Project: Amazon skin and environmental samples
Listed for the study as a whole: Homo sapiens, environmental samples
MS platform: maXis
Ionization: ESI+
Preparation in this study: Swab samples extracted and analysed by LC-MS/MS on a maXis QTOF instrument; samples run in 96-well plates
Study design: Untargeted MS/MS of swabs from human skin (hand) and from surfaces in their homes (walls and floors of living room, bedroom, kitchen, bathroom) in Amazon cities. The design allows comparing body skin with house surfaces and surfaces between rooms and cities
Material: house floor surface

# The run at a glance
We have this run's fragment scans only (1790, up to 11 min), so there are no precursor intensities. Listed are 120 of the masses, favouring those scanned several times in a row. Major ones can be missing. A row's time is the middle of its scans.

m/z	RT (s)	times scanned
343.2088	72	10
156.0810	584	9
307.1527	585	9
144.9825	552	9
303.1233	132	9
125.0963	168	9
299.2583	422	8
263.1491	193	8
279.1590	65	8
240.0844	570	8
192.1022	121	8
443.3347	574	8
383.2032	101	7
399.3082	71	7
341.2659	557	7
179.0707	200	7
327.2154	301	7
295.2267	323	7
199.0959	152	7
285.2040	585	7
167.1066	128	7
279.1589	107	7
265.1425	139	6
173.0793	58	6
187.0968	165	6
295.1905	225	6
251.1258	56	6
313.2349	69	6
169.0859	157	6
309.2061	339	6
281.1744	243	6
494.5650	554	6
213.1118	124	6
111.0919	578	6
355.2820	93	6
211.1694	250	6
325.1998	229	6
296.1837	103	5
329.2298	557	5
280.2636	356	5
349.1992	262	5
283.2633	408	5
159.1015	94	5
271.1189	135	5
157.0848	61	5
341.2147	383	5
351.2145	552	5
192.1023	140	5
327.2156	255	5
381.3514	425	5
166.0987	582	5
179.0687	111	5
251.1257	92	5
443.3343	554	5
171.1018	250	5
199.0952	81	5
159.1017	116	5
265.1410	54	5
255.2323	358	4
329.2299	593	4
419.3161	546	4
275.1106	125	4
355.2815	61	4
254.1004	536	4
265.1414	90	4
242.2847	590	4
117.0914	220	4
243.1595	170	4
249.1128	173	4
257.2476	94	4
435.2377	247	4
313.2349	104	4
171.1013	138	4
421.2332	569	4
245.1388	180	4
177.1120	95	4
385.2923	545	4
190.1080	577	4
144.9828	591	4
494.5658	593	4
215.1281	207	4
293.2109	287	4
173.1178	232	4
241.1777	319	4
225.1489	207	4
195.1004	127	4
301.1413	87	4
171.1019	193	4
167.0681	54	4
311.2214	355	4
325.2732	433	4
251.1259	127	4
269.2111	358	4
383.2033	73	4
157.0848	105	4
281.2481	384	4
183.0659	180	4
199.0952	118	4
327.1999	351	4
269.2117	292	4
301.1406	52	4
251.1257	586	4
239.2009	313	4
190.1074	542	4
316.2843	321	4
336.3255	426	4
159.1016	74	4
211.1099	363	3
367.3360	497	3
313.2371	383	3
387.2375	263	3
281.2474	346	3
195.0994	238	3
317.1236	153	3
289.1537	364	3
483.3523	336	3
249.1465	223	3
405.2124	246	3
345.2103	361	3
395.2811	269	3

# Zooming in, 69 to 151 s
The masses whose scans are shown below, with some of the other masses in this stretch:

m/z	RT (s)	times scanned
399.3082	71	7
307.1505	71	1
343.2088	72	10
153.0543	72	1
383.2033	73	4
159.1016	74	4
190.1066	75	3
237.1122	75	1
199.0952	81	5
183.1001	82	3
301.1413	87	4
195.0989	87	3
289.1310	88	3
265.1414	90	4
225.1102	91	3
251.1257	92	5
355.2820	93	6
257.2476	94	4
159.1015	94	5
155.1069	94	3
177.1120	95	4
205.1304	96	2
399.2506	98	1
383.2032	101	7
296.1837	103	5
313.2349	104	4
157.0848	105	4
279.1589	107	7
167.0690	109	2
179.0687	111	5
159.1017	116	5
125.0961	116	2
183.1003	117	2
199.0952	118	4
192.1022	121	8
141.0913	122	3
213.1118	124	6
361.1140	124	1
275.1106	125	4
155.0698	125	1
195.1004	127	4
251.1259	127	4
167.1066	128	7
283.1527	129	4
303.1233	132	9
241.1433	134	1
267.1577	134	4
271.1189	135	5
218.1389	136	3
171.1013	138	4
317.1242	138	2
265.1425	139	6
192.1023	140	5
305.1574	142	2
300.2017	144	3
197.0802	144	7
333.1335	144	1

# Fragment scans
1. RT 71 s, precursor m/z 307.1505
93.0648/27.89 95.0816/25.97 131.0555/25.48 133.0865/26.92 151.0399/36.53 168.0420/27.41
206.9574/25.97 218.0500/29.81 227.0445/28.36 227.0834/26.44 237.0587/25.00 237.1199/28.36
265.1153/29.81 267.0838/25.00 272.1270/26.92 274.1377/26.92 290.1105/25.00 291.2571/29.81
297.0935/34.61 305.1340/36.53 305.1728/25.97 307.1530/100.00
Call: Tentative composition C15H24NaO5+. The call may need more than this one scan. Much of the strong signal is not assigned to this ion.

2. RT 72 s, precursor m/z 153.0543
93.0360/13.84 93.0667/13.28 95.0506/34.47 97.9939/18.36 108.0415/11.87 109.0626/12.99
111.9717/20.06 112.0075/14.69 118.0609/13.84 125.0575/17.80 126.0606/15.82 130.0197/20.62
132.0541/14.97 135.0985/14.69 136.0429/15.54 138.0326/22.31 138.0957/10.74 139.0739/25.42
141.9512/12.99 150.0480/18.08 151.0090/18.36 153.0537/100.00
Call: C8H9O3+; most likely C8H8O3 as [M+H]+. No structure assigned. Much of the strong signal is not assigned to this ion.

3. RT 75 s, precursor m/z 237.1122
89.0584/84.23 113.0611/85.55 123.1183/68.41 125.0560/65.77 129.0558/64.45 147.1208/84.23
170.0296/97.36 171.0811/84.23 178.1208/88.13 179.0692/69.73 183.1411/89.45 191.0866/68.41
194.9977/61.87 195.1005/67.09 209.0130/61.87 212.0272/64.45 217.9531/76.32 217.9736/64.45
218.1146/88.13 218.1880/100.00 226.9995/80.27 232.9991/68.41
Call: Neutral losses: C2H2O to 195.1005. No formula scored well. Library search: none.

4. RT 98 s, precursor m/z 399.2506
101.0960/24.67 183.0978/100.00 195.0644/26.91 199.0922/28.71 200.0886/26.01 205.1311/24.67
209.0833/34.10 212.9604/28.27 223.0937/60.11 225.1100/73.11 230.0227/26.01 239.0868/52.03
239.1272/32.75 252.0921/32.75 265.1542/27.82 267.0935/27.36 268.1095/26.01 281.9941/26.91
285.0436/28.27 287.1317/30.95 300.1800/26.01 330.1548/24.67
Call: No formula scored well. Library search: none.

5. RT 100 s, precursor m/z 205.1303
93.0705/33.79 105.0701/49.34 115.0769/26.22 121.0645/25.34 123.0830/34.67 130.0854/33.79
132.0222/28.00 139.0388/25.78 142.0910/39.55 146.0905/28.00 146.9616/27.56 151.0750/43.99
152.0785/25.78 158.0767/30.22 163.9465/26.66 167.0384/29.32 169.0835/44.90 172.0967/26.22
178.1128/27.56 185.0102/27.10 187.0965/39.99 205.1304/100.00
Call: Small ions: 93.0705 C7H9+. No formula scored well. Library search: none.

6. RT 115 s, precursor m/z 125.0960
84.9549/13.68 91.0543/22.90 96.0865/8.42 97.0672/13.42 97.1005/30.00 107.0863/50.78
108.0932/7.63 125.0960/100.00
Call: The ion is C8H13O+. Confidence 0.98. Class: Organooxygen compounds.
Assigned peaks: 91.0543: C7H7+; 97.1005: C7H13+ loss of CO; 107.0863: C8H11+ loss of H2O; 125.0960: C8H13O+ (precursor)

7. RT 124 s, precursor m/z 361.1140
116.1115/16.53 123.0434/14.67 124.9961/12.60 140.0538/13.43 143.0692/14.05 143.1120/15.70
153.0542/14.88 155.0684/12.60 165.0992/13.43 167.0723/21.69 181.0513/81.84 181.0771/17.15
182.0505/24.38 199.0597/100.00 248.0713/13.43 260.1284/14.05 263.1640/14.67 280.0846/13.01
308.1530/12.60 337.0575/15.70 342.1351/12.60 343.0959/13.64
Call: Tentative composition C15H21O10+. A better scan would help confirm this. Much of the strong signal is not assigned to this ion.

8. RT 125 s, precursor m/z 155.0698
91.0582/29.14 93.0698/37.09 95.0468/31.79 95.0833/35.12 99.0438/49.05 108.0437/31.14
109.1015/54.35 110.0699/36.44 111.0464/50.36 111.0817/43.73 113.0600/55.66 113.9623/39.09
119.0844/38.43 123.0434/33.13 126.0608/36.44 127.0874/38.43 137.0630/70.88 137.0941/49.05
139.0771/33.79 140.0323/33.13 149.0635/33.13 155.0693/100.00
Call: Tentative composition C8H11O3+. This ion alone may not settle the call.

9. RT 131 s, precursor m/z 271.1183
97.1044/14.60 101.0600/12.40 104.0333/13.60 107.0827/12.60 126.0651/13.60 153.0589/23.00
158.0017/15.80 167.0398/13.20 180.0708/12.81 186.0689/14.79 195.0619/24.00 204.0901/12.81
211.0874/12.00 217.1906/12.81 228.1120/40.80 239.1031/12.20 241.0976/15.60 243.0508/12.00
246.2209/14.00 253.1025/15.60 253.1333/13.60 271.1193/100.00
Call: Neutral losses: HNCO to 228.1120. No formula scored well. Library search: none.

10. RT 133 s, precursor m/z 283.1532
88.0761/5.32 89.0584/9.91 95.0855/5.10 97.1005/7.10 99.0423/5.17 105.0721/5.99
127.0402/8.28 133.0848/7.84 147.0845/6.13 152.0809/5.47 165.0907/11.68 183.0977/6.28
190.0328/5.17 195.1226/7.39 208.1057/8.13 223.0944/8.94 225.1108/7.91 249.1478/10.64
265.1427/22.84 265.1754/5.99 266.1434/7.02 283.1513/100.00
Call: Neutral losses: H2O to 265.1427. Small ions: 97.1005 C7H13+, 95.0855 C7H11+, 88.0761 C4H10NO+. No formula scored well. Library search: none.

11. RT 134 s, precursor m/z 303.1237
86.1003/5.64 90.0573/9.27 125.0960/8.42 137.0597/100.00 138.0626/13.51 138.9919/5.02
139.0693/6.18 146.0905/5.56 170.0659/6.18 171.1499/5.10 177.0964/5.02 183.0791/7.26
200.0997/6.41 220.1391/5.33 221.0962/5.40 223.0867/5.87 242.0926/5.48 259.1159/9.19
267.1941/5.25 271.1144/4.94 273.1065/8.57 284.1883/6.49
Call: C17H19O5+; most likely C17H18O5 as [M+H]+. No structure assigned. Confidence 0.77.
Assigned peaks: 125.0960: C8H13O+; 137.0597: C8H9O2+; 221.0962: C16H13O+

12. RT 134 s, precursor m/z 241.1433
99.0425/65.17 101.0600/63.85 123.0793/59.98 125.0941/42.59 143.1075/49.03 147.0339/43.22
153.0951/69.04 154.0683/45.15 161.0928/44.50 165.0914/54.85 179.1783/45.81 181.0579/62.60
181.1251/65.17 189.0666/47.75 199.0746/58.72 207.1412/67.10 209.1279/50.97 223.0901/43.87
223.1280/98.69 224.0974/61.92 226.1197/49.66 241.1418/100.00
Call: Tentative composition C13H21O4+. Much of the strong signal is not assigned to this ion.

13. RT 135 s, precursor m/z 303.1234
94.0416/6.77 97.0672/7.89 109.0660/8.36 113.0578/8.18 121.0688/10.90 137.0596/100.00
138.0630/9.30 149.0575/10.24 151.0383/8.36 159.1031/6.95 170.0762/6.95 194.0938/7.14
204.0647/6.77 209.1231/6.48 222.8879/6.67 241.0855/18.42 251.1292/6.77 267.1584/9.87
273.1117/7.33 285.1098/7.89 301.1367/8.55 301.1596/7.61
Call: C17H19O5+; most likely C17H18O5 as [M+H]+. No structure assigned. Confidence 0.77.
Assigned peaks: 137.0596: C8H9O2+; 151.0383: C8H7O3+; 241.0855: C15H13O3+ loss of C2H6O2; 273.1117: C16H17O4+ loss of CH2O

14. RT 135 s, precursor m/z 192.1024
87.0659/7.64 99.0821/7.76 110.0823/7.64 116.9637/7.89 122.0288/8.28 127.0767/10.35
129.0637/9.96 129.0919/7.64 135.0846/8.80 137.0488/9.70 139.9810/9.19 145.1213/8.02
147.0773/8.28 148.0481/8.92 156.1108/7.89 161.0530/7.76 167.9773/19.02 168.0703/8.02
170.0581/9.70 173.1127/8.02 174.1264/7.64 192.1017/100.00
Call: Tentative composition C11H14NO2+.

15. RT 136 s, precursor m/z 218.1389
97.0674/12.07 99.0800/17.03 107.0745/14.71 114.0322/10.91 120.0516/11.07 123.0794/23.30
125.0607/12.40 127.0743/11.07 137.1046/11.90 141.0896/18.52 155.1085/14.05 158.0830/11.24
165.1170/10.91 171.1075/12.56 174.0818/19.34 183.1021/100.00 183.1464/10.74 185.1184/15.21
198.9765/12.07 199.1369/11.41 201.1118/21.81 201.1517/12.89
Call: The ion is C10H20NO4+.

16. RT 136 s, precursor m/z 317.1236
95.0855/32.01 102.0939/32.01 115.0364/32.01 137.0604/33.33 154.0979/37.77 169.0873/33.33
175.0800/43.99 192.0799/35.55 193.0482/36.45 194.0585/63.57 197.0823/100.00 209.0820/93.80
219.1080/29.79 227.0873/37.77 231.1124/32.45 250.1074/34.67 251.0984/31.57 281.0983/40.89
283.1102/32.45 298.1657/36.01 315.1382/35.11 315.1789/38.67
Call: Tentative composition C14H21O8+. A better scan would help confirm this.

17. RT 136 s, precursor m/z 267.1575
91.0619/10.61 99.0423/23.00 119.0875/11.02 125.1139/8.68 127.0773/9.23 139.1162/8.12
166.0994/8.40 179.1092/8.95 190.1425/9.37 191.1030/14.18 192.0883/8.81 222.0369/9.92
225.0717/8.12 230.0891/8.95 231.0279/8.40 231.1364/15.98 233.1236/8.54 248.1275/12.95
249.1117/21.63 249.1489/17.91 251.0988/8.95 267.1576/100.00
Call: Tentative composition C15H23O4+. The call may need more than this one scan.

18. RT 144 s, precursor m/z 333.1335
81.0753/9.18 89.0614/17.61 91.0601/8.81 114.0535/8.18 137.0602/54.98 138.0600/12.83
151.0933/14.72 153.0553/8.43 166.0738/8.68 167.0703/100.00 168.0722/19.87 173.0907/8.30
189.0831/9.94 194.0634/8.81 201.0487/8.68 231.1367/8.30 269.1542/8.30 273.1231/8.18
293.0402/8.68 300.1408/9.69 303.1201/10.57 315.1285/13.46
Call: The ion is C18H21O6+. Confidence 0.91.
Assigned peaks: 137.0602: C8H9O2+; 153.0553: C8H9O3+; 167.0703: C9H11O3+; 231.1367: C15H19O2+

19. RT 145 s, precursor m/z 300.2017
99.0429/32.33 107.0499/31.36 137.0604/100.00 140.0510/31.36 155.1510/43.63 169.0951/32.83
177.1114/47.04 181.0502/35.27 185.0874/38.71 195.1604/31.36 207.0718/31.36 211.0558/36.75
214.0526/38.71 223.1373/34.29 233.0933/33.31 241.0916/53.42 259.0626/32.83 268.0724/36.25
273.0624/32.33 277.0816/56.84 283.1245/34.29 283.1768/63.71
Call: Tentative composition C12H30NO7+. A better scan would help confirm this. Much of the strong signal is not assigned to this ion.

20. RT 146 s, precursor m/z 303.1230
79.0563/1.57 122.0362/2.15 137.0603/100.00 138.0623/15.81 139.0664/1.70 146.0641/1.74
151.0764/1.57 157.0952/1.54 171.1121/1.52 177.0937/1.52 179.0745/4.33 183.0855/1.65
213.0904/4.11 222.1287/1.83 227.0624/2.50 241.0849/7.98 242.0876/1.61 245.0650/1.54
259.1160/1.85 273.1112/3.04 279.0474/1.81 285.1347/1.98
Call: C17H19O5+; most likely C17H18O5 as [M+H]+. No structure assigned. A better scan would help confirm this. Confidence 0.80.
Assigned peaks: 137.0603: C8H9O2+; 213.0904: C14H13O2+ loss of C3H6O3; 241.0849: C15H13O3+ loss of C2H6O2

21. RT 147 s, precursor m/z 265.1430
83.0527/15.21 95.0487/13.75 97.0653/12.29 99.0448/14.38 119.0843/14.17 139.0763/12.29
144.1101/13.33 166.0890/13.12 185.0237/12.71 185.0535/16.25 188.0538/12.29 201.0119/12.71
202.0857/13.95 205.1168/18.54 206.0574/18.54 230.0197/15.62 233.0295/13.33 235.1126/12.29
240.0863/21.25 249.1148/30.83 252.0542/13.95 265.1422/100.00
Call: Tentative composition C15H21O4+. Much of the strong signal is not assigned to this ion.

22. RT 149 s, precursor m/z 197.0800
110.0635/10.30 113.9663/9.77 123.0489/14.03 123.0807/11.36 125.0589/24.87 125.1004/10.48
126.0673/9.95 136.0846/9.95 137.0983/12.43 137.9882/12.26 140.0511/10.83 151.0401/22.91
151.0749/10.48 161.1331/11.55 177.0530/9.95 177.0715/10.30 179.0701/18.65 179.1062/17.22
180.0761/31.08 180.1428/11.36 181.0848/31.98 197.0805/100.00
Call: Tentative composition C10H13O4+.

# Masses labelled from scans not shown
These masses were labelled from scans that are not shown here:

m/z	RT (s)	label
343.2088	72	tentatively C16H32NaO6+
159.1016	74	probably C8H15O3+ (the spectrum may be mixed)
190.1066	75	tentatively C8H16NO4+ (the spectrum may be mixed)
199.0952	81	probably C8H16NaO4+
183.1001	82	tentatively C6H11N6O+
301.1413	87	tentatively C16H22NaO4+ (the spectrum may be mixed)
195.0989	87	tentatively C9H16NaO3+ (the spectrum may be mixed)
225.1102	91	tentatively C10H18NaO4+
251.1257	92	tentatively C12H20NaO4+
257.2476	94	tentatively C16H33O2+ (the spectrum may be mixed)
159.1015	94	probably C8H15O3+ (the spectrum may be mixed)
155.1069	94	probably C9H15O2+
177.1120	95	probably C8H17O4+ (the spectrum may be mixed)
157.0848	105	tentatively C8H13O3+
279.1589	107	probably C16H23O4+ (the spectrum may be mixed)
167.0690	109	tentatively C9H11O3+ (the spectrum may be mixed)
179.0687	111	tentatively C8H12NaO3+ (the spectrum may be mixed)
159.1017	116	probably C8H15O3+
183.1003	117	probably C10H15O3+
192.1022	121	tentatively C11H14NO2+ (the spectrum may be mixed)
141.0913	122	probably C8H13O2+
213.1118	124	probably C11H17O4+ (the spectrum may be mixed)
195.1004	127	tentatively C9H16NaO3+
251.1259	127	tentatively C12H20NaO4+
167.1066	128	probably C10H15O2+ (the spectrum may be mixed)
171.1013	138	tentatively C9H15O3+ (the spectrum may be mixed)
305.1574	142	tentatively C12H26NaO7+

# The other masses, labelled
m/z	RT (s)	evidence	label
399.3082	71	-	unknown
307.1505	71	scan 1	tentatively C15H24NaO5+ (the spectrum may be mixed)
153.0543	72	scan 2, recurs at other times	probably C8H8O3 [M+H]+ (the spectrum may be mixed) (perhaps background, or a peak's tail)
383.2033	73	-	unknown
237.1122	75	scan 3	unknown
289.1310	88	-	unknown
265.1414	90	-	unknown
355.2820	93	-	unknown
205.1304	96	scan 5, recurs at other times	unknown (perhaps background, or a peak's tail)
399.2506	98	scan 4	unknown
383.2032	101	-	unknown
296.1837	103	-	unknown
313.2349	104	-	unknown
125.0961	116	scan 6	C8H13O+
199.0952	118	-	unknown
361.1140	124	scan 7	tentatively C15H21O10+ (the spectrum may be mixed)
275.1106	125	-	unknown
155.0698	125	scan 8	tentatively C8H11O3+
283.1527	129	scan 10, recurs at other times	unknown (perhaps background, or a peak's tail)
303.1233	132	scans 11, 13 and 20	probably C17H18O5 [M+H]+
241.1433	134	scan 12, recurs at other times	tentatively C13H21O4+ (the spectrum may be mixed) (perhaps background, or a peak's tail)
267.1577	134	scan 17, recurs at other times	tentatively C15H23O4+ (perhaps background, or a peak's tail)
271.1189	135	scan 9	unknown
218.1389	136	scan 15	probably C10H20NO4+
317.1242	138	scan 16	tentatively C14H21O8+
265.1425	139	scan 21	tentatively C15H21O4+ (the spectrum may be mixed)
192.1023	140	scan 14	tentatively C11H14NO2+
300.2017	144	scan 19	tentatively C12H30NO7+ (the spectrum may be mixed)
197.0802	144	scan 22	tentatively C10H13O4+
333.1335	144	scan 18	C18H21O6+